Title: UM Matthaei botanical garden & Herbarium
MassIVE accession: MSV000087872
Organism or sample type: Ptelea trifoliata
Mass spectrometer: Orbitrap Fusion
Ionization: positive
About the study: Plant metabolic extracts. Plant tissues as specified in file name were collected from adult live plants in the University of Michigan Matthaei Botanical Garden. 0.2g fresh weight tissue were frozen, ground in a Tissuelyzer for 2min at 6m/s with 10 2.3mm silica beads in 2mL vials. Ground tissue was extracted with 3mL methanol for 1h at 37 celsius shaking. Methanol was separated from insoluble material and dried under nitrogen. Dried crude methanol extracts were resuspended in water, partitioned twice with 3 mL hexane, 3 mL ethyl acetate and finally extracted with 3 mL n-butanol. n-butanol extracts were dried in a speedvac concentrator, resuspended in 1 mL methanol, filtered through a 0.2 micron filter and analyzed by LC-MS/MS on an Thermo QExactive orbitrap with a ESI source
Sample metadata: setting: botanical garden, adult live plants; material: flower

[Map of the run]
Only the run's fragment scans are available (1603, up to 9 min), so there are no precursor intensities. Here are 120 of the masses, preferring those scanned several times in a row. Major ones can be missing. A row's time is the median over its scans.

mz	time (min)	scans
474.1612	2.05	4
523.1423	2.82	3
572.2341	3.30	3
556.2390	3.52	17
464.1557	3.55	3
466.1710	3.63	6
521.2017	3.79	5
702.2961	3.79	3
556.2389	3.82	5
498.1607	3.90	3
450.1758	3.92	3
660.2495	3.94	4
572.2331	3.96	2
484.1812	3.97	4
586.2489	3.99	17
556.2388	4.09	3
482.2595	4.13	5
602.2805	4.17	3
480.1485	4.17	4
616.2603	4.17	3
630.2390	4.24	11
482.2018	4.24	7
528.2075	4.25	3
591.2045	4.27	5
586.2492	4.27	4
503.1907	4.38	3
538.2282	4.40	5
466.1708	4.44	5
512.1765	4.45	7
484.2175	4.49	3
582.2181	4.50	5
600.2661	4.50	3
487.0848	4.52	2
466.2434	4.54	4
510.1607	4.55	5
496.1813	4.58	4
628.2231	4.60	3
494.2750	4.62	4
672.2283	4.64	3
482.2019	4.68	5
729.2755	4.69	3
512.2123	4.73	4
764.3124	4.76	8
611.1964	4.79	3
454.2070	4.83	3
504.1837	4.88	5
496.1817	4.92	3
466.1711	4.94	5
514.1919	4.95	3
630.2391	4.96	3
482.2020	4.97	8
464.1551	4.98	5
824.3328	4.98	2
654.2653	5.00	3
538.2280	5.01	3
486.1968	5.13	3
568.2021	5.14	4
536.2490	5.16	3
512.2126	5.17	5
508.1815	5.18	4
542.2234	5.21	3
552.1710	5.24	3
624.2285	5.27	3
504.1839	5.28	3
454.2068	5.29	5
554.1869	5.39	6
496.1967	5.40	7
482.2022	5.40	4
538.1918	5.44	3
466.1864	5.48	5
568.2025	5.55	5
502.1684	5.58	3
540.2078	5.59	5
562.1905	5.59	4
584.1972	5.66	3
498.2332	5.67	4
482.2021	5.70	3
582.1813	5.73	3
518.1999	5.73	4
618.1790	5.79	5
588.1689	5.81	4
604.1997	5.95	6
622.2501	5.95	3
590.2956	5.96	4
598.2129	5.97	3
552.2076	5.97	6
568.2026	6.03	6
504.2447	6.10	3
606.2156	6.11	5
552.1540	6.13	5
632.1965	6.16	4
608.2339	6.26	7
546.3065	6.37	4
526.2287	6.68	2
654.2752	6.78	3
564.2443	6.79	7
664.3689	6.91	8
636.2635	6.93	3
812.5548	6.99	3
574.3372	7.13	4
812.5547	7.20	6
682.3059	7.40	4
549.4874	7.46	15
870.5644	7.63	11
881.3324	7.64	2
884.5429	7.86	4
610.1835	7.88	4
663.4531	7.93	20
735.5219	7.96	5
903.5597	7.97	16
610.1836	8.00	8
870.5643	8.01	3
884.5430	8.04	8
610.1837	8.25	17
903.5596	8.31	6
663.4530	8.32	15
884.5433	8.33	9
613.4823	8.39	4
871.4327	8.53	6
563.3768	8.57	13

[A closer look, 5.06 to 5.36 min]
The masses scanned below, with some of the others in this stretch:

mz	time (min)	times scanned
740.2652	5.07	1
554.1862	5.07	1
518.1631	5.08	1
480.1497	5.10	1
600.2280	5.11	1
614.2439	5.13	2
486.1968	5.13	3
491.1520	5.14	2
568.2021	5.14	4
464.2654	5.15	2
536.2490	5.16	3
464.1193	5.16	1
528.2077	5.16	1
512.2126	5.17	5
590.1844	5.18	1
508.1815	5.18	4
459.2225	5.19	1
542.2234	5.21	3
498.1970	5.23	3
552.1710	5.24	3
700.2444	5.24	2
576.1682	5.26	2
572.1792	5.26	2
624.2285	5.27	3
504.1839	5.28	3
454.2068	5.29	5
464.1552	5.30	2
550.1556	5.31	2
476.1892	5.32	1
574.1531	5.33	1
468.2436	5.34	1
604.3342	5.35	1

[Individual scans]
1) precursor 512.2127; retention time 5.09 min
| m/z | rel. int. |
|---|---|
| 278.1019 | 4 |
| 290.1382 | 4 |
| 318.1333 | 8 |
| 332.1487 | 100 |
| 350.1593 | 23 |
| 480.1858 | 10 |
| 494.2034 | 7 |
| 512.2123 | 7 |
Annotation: Composition C24H34NO11+; not identified further. Confidence 0.98.
Annotated peaks:
278.1019 C14H16NO5+
318.1333 C17H20NO5+
332.1487 C18H22NO5+
350.1593 C18H24NO6+
480.1858 C23H30NO10+
494.2034 C24H32NO10+
512.2123 C24H34NO11+ precursor

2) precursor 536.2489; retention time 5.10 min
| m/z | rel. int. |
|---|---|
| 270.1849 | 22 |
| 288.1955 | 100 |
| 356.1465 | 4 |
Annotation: Ion formula probably C27H38NO10+. Confidence 0.83.
Annotated peaks:
270.1849 C18H24NO+
288.1955 C18H26NO2+

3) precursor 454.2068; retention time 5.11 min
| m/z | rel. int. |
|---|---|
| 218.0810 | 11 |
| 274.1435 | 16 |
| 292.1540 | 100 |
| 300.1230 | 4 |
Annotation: Ion formula probably C22H32NO9+. Confidence 0.57.
Annotated peaks:
218.0810 C12H12NO3+
274.1435 C16H20NO3+
292.1540 C16H22NO4+

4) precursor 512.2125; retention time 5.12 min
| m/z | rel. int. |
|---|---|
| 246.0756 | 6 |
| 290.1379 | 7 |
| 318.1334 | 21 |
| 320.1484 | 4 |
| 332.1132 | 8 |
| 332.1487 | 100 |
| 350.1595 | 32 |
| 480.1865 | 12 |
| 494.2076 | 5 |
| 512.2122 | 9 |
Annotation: Likely formula C24H33NO11 ([M+H]+, ion C24H34NO11+). Confidence 0.93.
Annotated peaks:
246.0756 C13H12NO4+
290.1379 C16H20NO4+
318.1334 C17H20NO5+
332.1132 C17H18NO6+
332.1487 C18H22NO5+
350.1595 C18H24NO6+
480.1865 C23H30NO10+
512.2122 C24H34NO11+ precursor

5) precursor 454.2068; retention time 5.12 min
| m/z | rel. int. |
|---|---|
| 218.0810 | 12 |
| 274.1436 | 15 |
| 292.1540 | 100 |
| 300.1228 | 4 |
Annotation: Ion formula probably C22H32NO9+. Confidence 0.57.
Annotated peaks:
218.0810 C12H12NO3+
274.1436 C16H20NO3+
292.1540 C16H22NO4+

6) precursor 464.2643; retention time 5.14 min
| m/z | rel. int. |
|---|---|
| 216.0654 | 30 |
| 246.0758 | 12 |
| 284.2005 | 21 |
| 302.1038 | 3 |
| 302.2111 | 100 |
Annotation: Likely formula C25H37NO7 ([M+H]+, ion C25H38NO7+). Confidence 0.80.
Annotated peaks:
216.0654 C12H10NO3+
246.0758 C13H12NO4+
284.2005 C19H26NO+
302.2111 C19H28NO2+

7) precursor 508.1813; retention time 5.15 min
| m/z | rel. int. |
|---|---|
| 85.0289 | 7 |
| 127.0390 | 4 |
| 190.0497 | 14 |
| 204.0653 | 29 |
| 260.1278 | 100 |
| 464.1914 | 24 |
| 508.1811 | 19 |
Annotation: Likely formula C24H29NO11 ([M+H]+, ion C24H30NO11+). Confidence 0.89. Likely class: Quinolines and derivatives. This scan alone may not settle the call.
Possible structures for C24H29NO11 [M+H]+ (probability):
COc1c2c(nc3ccccc13)OC(C(C)(C)OC1OC(COC(=O)CC(=O)O)C(O)C(O)C1O)C2 (in silico) (8%)
COc1c2c(nc3ccccc13)OC(C)(C)C(OC1OC(COC(=O)CC(=O)O)C(O)C(O)C1O)C2 (in silico) (6%)
other (86%)
Annotated peaks:
85.0289 C4H5O2+
127.0390 C6H7O3+
190.0497 C10H8NO3+
204.0653 C11H10NO3+
260.1278 C15H18NO3+
464.1914 C23H30NO9+
508.1811 C24H30NO11+ precursor

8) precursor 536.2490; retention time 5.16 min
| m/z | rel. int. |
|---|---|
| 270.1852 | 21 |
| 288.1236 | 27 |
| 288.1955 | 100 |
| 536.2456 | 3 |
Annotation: Ion formula probably C27H38NO10+. Confidence 0.83.
Annotated peaks:
270.1852 C18H24NO+
288.1236 C16H18NO4+
288.1955 C18H26NO2+
536.2456 C27H38NO10+ precursor

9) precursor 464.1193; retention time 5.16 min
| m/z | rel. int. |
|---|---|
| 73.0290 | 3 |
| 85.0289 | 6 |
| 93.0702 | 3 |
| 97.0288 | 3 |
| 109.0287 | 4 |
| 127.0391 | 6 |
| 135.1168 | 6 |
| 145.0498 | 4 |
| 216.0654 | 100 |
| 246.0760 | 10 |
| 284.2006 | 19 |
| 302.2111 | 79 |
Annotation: Fragments with one fitting formula: 135.1168 C10H15+, 127.0391 C6H7O3+, 85.0289 C4H5O2+. Formula: undetermined. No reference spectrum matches.

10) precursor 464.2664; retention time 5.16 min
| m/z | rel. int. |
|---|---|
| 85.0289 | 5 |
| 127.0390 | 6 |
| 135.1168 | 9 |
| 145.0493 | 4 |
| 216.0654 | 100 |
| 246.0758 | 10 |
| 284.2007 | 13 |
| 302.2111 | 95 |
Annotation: Likely formula C25H37NO7 ([M+H]+, ion C25H38NO7+). Confidence 0.79.
Annotated peaks:
85.0289 C4H5O2+
127.0390 C6H7O3+
135.1168 C10H15+
216.0654 C12H10NO3+
246.0758 C13H12NO4+
284.2007 C19H26NO+
302.2111 C19H28NO2+

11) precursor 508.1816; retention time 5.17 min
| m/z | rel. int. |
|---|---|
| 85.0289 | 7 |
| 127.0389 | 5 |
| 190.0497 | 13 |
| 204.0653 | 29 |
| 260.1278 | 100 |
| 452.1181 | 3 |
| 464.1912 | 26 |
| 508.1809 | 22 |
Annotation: Likely formula C24H29NO11 ([M+H]+, ion C24H30NO11+). Confidence 0.89. Likely class: Quinolines and derivatives. This scan alone may not settle the call.
Possible structures for C24H29NO11 [M+H]+ (probability):
COc1c2c(nc3ccccc13)OC(C(C)(C)OC1OC(COC(=O)CC(=O)O)C(O)C(O)C1O)C2 (in silico) (8%)
COc1c2c(nc3ccccc13)OC(C)(C)C(OC1OC(COC(=O)CC(=O)O)C(O)C(O)C1O)C2 (in silico) (6%)
other (86%)
Annotated peaks:
85.0289 C4H5O2+
127.0389 C6H7O3+
190.0497 C10H8NO3+
204.0653 C11H10NO3+
260.1278 C15H18NO3+
464.1912 C23H30NO9+
508.1809 C24H30NO11+ precursor

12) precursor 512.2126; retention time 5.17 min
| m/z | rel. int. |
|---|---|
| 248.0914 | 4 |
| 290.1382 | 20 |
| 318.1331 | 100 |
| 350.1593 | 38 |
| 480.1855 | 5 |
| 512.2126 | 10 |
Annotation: Composition C24H34NO11+; not identified further. Confidence 0.98.
Annotated peaks:
248.0914 C13H14NO4+
290.1382 C16H20NO4+
318.1331 C17H20NO5+
350.1593 C18H24NO6+
480.1855 C23H30NO10+
512.2126 C24H34NO11+ precursor

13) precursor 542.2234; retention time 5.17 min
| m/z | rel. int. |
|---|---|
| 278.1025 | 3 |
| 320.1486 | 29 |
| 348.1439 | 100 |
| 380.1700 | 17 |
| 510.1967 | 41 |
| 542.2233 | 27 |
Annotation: Likely formula C25H35NO12 ([M+H]+, ion C25H36NO12+). Confidence 0.90.
Annotated peaks:
320.1486 C17H22NO5+
348.1439 C18H22NO6+
380.1700 C19H26NO7+
510.1967 C24H32NO11+
542.2233 C25H36NO12+ precursor

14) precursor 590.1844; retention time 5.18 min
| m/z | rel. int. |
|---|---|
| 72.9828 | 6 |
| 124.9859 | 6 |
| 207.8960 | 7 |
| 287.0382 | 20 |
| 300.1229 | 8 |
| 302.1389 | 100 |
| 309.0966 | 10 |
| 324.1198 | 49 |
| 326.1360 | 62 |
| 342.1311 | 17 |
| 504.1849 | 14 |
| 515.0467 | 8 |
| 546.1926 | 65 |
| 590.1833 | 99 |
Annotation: Likely formula C26H33NO13 ([M+Na]+, ion C26H33NNaO13+). Another ion of the same compound would help confirm this. Confidence 0.78.
Annotated peaks:
287.0382 C9H12NaO9+
300.1229 C17H18NO4+
302.1389 C17H20NO4+
309.0966 C15H17O7+
324.1198 C17H19NNaO4+
326.1360 C17H21NNaO4+
342.1311 C17H21NNaO5+
504.1849 C23H31NNaO10+
546.1926 C25H33NNaO11+
590.1833 C26H33NNaO13+ precursor

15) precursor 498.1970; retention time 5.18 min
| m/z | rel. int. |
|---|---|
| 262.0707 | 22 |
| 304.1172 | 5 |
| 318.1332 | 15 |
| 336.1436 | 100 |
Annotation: Composition C23H32NO11+; not identified further. Confidence 0.99.
Annotated peaks:
262.0707 C13H12NO5+
304.1172 C16H18NO5+
318.1332 C17H20NO5+
336.1436 C17H22NO6+

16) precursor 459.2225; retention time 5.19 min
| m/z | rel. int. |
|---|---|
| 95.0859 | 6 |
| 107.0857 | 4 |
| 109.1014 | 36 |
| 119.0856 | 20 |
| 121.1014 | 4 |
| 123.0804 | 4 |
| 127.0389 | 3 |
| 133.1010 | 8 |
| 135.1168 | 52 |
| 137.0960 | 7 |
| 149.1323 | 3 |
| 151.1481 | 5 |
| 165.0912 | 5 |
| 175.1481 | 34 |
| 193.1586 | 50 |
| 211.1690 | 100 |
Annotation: Tentatively CC1=CC(=O)CC(C)(C)C1CCC(C)OC1OC(COC(=O)CC(=O)O)C(O)C(O)C1O or a related isomer (C22H34O10, [M+H]+). Confidence 0.70. Likely class: Fatty Acyls.
Annotated peaks:
95.0859 C7H11+
109.1014 C8H13+
119.0856 C9H11+
123.0804 C8H11O+
133.1010 C10H13+
135.1168 C10H15+
137.0960 C9H13O+
151.1481 C11H19+
165.0912 C10H13O2+
175.1481 C13H19+
193.1586 C13H21O+
211.1690 C13H23O2+

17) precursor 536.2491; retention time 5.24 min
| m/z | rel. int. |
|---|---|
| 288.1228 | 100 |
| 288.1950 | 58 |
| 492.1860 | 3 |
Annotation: Ion formula probably C27H38NO10+. Confidence 0.83.
Annotated peaks:
288.1228 C16H18NO4+
288.1950 C18H26NO2+

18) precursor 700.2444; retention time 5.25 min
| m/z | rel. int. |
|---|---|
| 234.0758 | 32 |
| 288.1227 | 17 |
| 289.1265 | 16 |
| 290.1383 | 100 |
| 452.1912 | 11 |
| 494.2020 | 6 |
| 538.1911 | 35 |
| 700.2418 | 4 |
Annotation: Likely formula C31H41NO17 ([M+H]+, ion C31H42NO17+). Confidence 0.73. Likely class: Quinolines and derivatives.
Annotated peaks:
234.0758 C12H12NO4+
288.1227 C16H18NO4+
290.1383 C16H20NO4+
452.1912 C22H30NO9+
494.2020 C24H32NO10+
538.1911 C25H32NO12+
700.2418 C31H42NO17+ precursor

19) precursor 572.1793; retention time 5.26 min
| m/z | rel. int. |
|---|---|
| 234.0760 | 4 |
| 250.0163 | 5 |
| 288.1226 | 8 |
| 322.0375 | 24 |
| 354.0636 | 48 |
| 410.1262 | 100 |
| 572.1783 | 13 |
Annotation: Neutral losses: C6H10O5 to 410.1262. Tentative formulas, best first: C25H34NO12S+, score 0.14. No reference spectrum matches.

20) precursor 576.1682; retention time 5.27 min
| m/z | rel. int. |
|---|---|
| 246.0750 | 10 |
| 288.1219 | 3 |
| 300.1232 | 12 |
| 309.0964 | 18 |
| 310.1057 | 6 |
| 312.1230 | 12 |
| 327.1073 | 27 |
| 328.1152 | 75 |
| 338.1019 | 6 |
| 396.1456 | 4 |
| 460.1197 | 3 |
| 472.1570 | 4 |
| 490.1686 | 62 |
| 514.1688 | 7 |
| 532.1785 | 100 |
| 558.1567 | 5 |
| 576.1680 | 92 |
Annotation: Likely formula C25H31NO13 ([M+Na]+, ion C25H31NNaO13+). Confidence 0.95.
Annotated peaks:
300.1232 C17H18NO4+
309.0964 C15H17O7+
310.1057 C16H17NNaO4+
312.1230 C18H18NO4+
327.1073 C15H19O8+
328.1152 C16H19NNaO5+
338.1019 C19H16NO5+
472.1570 C22H27NNaO9+
490.1686 C22H29NNaO10+
514.1688 C24H29NNaO10+
532.1785 C24H31NNaO11+
558.1567 C25H29NNaO12+
576.1680 C25H31NNaO13+ precursor

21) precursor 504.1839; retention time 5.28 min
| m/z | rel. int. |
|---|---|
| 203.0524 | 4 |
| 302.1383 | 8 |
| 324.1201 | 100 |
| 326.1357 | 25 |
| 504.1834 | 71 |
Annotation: Likely formula C23H31NO10 ([M+Na]+, ion C23H31NNaO10+). Confidence 0.97.
Annotated peaks:
302.1383 C17H20NO4+
324.1201 C17H19NNaO4+
326.1357 C17H21NNaO4+
504.1834 C23H31NNaO10+ precursor

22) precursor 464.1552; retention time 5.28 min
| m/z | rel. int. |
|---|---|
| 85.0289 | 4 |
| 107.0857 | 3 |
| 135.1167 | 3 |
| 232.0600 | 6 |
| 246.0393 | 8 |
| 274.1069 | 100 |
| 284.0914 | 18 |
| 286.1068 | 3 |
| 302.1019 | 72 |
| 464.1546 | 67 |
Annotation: Ion formula probably C22H26NO10+. Confidence 0.68.
Annotated peaks:
85.0289 C4H5O2+
232.0600 C12H10NO4+
246.0393 C12H8NO5+
274.1069 C15H16NO4+
284.0914 C16H14NO4+
302.1019 C16H16NO5+
464.1546 C22H26NO10+ precursor

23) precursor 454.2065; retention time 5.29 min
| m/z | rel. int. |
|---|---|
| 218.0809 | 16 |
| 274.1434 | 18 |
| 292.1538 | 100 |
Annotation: Ion formula probably C22H32NO9+. Confidence 0.57.
Annotated peaks:
218.0809 C12H12NO3+
274.1434 C16H20NO3+
292.1538 C16H22NO4+

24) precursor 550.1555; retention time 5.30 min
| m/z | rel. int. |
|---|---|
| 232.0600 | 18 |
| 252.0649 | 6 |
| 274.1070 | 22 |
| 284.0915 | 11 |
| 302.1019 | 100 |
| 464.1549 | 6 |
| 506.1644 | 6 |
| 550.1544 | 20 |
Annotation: Ion formula probably C25H28NO13+. Confidence 0.65.
Annotated peaks:
232.0600 C12H10NO4+
252.0649 C15H10NO3+
274.1070 C15H16NO4+
284.0915 C16H14NO4+
302.1019 C16H16NO5+
464.1549 C22H26NO10+
506.1644 C24H28NO11+
550.1544 C25H28NO13+ precursor

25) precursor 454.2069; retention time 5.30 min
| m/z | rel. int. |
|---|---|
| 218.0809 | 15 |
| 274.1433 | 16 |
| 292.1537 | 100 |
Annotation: Ion formula probably C22H32NO9+. Confidence 0.57.
Annotated peaks:
218.0809 C12H12NO3+
274.1433 C16H20NO3+
292.1537 C16H22NO4+

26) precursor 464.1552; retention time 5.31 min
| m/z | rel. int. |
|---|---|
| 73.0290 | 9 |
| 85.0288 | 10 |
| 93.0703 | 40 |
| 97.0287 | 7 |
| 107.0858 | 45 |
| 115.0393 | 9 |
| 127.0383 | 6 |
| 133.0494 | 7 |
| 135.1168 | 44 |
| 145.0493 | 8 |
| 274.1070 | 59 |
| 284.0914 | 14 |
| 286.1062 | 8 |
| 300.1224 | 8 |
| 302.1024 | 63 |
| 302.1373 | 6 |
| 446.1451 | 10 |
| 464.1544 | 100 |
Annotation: Composition C22H26NO10+; not identified further. Confidence 0.91.
Annotated peaks:
73.0290 C3H5O2+
85.0288 C4H5O2+
93.0703 C7H9+
97.0287 C5H5O2+
107.0858 C8H11+
115.0393 C5H7O3+
127.0383 C6H7O3+
133.0494 C5H9O4+
135.1168 C10H15+
145.0493 C6H9O4+
274.1070 C15H16NO4+
284.0914 C16H14NO4+
286.1062 C16H16NO4+
300.1224 C17H18NO4+
302.1024 C16H16NO5+
302.1373 C17H20NO4+
446.1451 C22H24NO9+
464.1544 C22H26NO10+ precursor

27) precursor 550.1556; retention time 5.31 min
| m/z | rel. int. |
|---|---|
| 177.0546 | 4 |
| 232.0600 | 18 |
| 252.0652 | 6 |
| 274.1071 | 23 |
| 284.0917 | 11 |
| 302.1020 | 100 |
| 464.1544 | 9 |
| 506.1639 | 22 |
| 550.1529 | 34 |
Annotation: Ion formula probably C25H28NO13+. Confidence 0.65.
Annotated peaks:
232.0600 C12H10NO4+
252.0652 C15H10NO3+
274.1071 C15H16NO4+
284.0917 C16H14NO4+
302.1020 C16H16NO5+
464.1544 C22H26NO10+
506.1639 C24H28NO11+
550.1529 C25H28NO13+ precursor

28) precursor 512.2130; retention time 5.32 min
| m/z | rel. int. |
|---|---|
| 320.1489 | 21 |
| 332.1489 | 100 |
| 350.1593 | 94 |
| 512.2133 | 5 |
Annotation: Likely formula C24H33NO11 ([M+H]+, ion C24H34NO11+). Confidence 0.95.
Annotated peaks:
320.1489 C17H22NO5+
332.1489 C18H22NO5+
350.1593 C18H24NO6+
512.2133 C24H34NO11+ precursor

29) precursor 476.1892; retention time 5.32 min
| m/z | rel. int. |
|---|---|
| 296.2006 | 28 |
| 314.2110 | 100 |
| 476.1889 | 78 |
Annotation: Ion formula probably C28H30NO4S+.

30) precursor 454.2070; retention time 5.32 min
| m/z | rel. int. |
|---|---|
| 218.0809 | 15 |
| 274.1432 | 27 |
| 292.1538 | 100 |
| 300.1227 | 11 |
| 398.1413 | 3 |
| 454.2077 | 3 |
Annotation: Ion formula probably C22H32NO9+. Confidence 0.57.
Annotated peaks:
218.0809 C12H12NO3+
274.1432 C16H20NO3+
292.1538 C16H22NO4+
454.2077 C22H32NO9+ precursor

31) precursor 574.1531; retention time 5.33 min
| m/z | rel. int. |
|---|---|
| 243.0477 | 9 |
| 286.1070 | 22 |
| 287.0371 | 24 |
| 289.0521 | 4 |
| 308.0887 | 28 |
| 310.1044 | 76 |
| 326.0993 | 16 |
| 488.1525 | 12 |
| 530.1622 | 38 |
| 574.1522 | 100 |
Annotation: Likely formula C25H29NO13 ([M+Na]+, ion C25H29NNaO13+). Another ion of the same compound would help confirm this. Confidence 0.70.
Annotated peaks:
243.0477 C8H12NaO7+
286.1070 C16H16NO4+
287.0371 C9H12NaO9+
308.0887 C16H15NNaO4+
310.1044 C16H17NNaO4+
326.0993 C16H17NNaO5+
488.1525 C22H27NNaO10+
530.1622 C24H29NNaO11+
574.1522 C25H29NNaO13+ precursor

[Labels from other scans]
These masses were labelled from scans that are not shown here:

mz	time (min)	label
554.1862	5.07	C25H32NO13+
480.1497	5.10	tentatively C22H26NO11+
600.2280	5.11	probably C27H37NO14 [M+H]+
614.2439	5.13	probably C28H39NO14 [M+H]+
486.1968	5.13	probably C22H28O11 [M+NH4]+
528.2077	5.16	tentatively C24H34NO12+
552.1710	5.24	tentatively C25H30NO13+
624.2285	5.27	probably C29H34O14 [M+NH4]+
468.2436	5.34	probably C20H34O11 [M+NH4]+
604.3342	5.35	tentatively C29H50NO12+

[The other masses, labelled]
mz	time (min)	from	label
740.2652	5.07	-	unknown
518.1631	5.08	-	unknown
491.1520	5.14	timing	probably [M+Na]+ of the molecule that gives 486.1968 (C22H28O11)
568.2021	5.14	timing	probably [M+H]+ of the molecule that gives 590.1844 (C26H33NO13)
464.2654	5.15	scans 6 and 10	probably C25H37NO7 [M+H]+
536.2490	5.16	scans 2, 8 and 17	tentatively C27H38NO10+
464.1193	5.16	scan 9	unknown
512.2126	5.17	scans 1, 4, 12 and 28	probably C24H33NO11 [M+H]+
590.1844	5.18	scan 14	probably C26H33NO13 [M+Na]+
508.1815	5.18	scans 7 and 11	probably C24H29NO11 [M+H]+
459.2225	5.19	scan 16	tentatively CC1=CC(=O)CC(C)(C)C1CCC(C)OC1OC(COC(=O)CC(=O)O)C(O)C(O)C1O or an isomer, C22H34O10 [M+H]+
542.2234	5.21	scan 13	probably C25H35NO12 [M+H]+
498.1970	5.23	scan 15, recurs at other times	C23H32NO11+ (perhaps background, or a peak's tail)
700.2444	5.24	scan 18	probably C31H41NO17 [M+H]+
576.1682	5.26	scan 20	probably C25H31NO13 [M+Na]+
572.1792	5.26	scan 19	unknown
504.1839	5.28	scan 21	probably C23H31NO10 [M+Na]+
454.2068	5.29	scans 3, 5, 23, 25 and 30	tentatively C22H32NO9+
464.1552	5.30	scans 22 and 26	tentatively C22H26NO10+
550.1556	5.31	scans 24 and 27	tentatively C25H28NO13+
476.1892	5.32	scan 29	tentatively C28H30NO4S+
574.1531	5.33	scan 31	probably C25H29NO13 [M+Na]+

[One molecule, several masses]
- At 5.13 min, 2 masses probably come from one molecule, C22H28O11: 486.1968 [M+NH4]+ and 491.1520 [M+Na]+.
- At 5.18 min, 2 masses probably come from one molecule, C26H33NO13: 590.1844 [M+Na]+ and 568.2021 [M+H]+.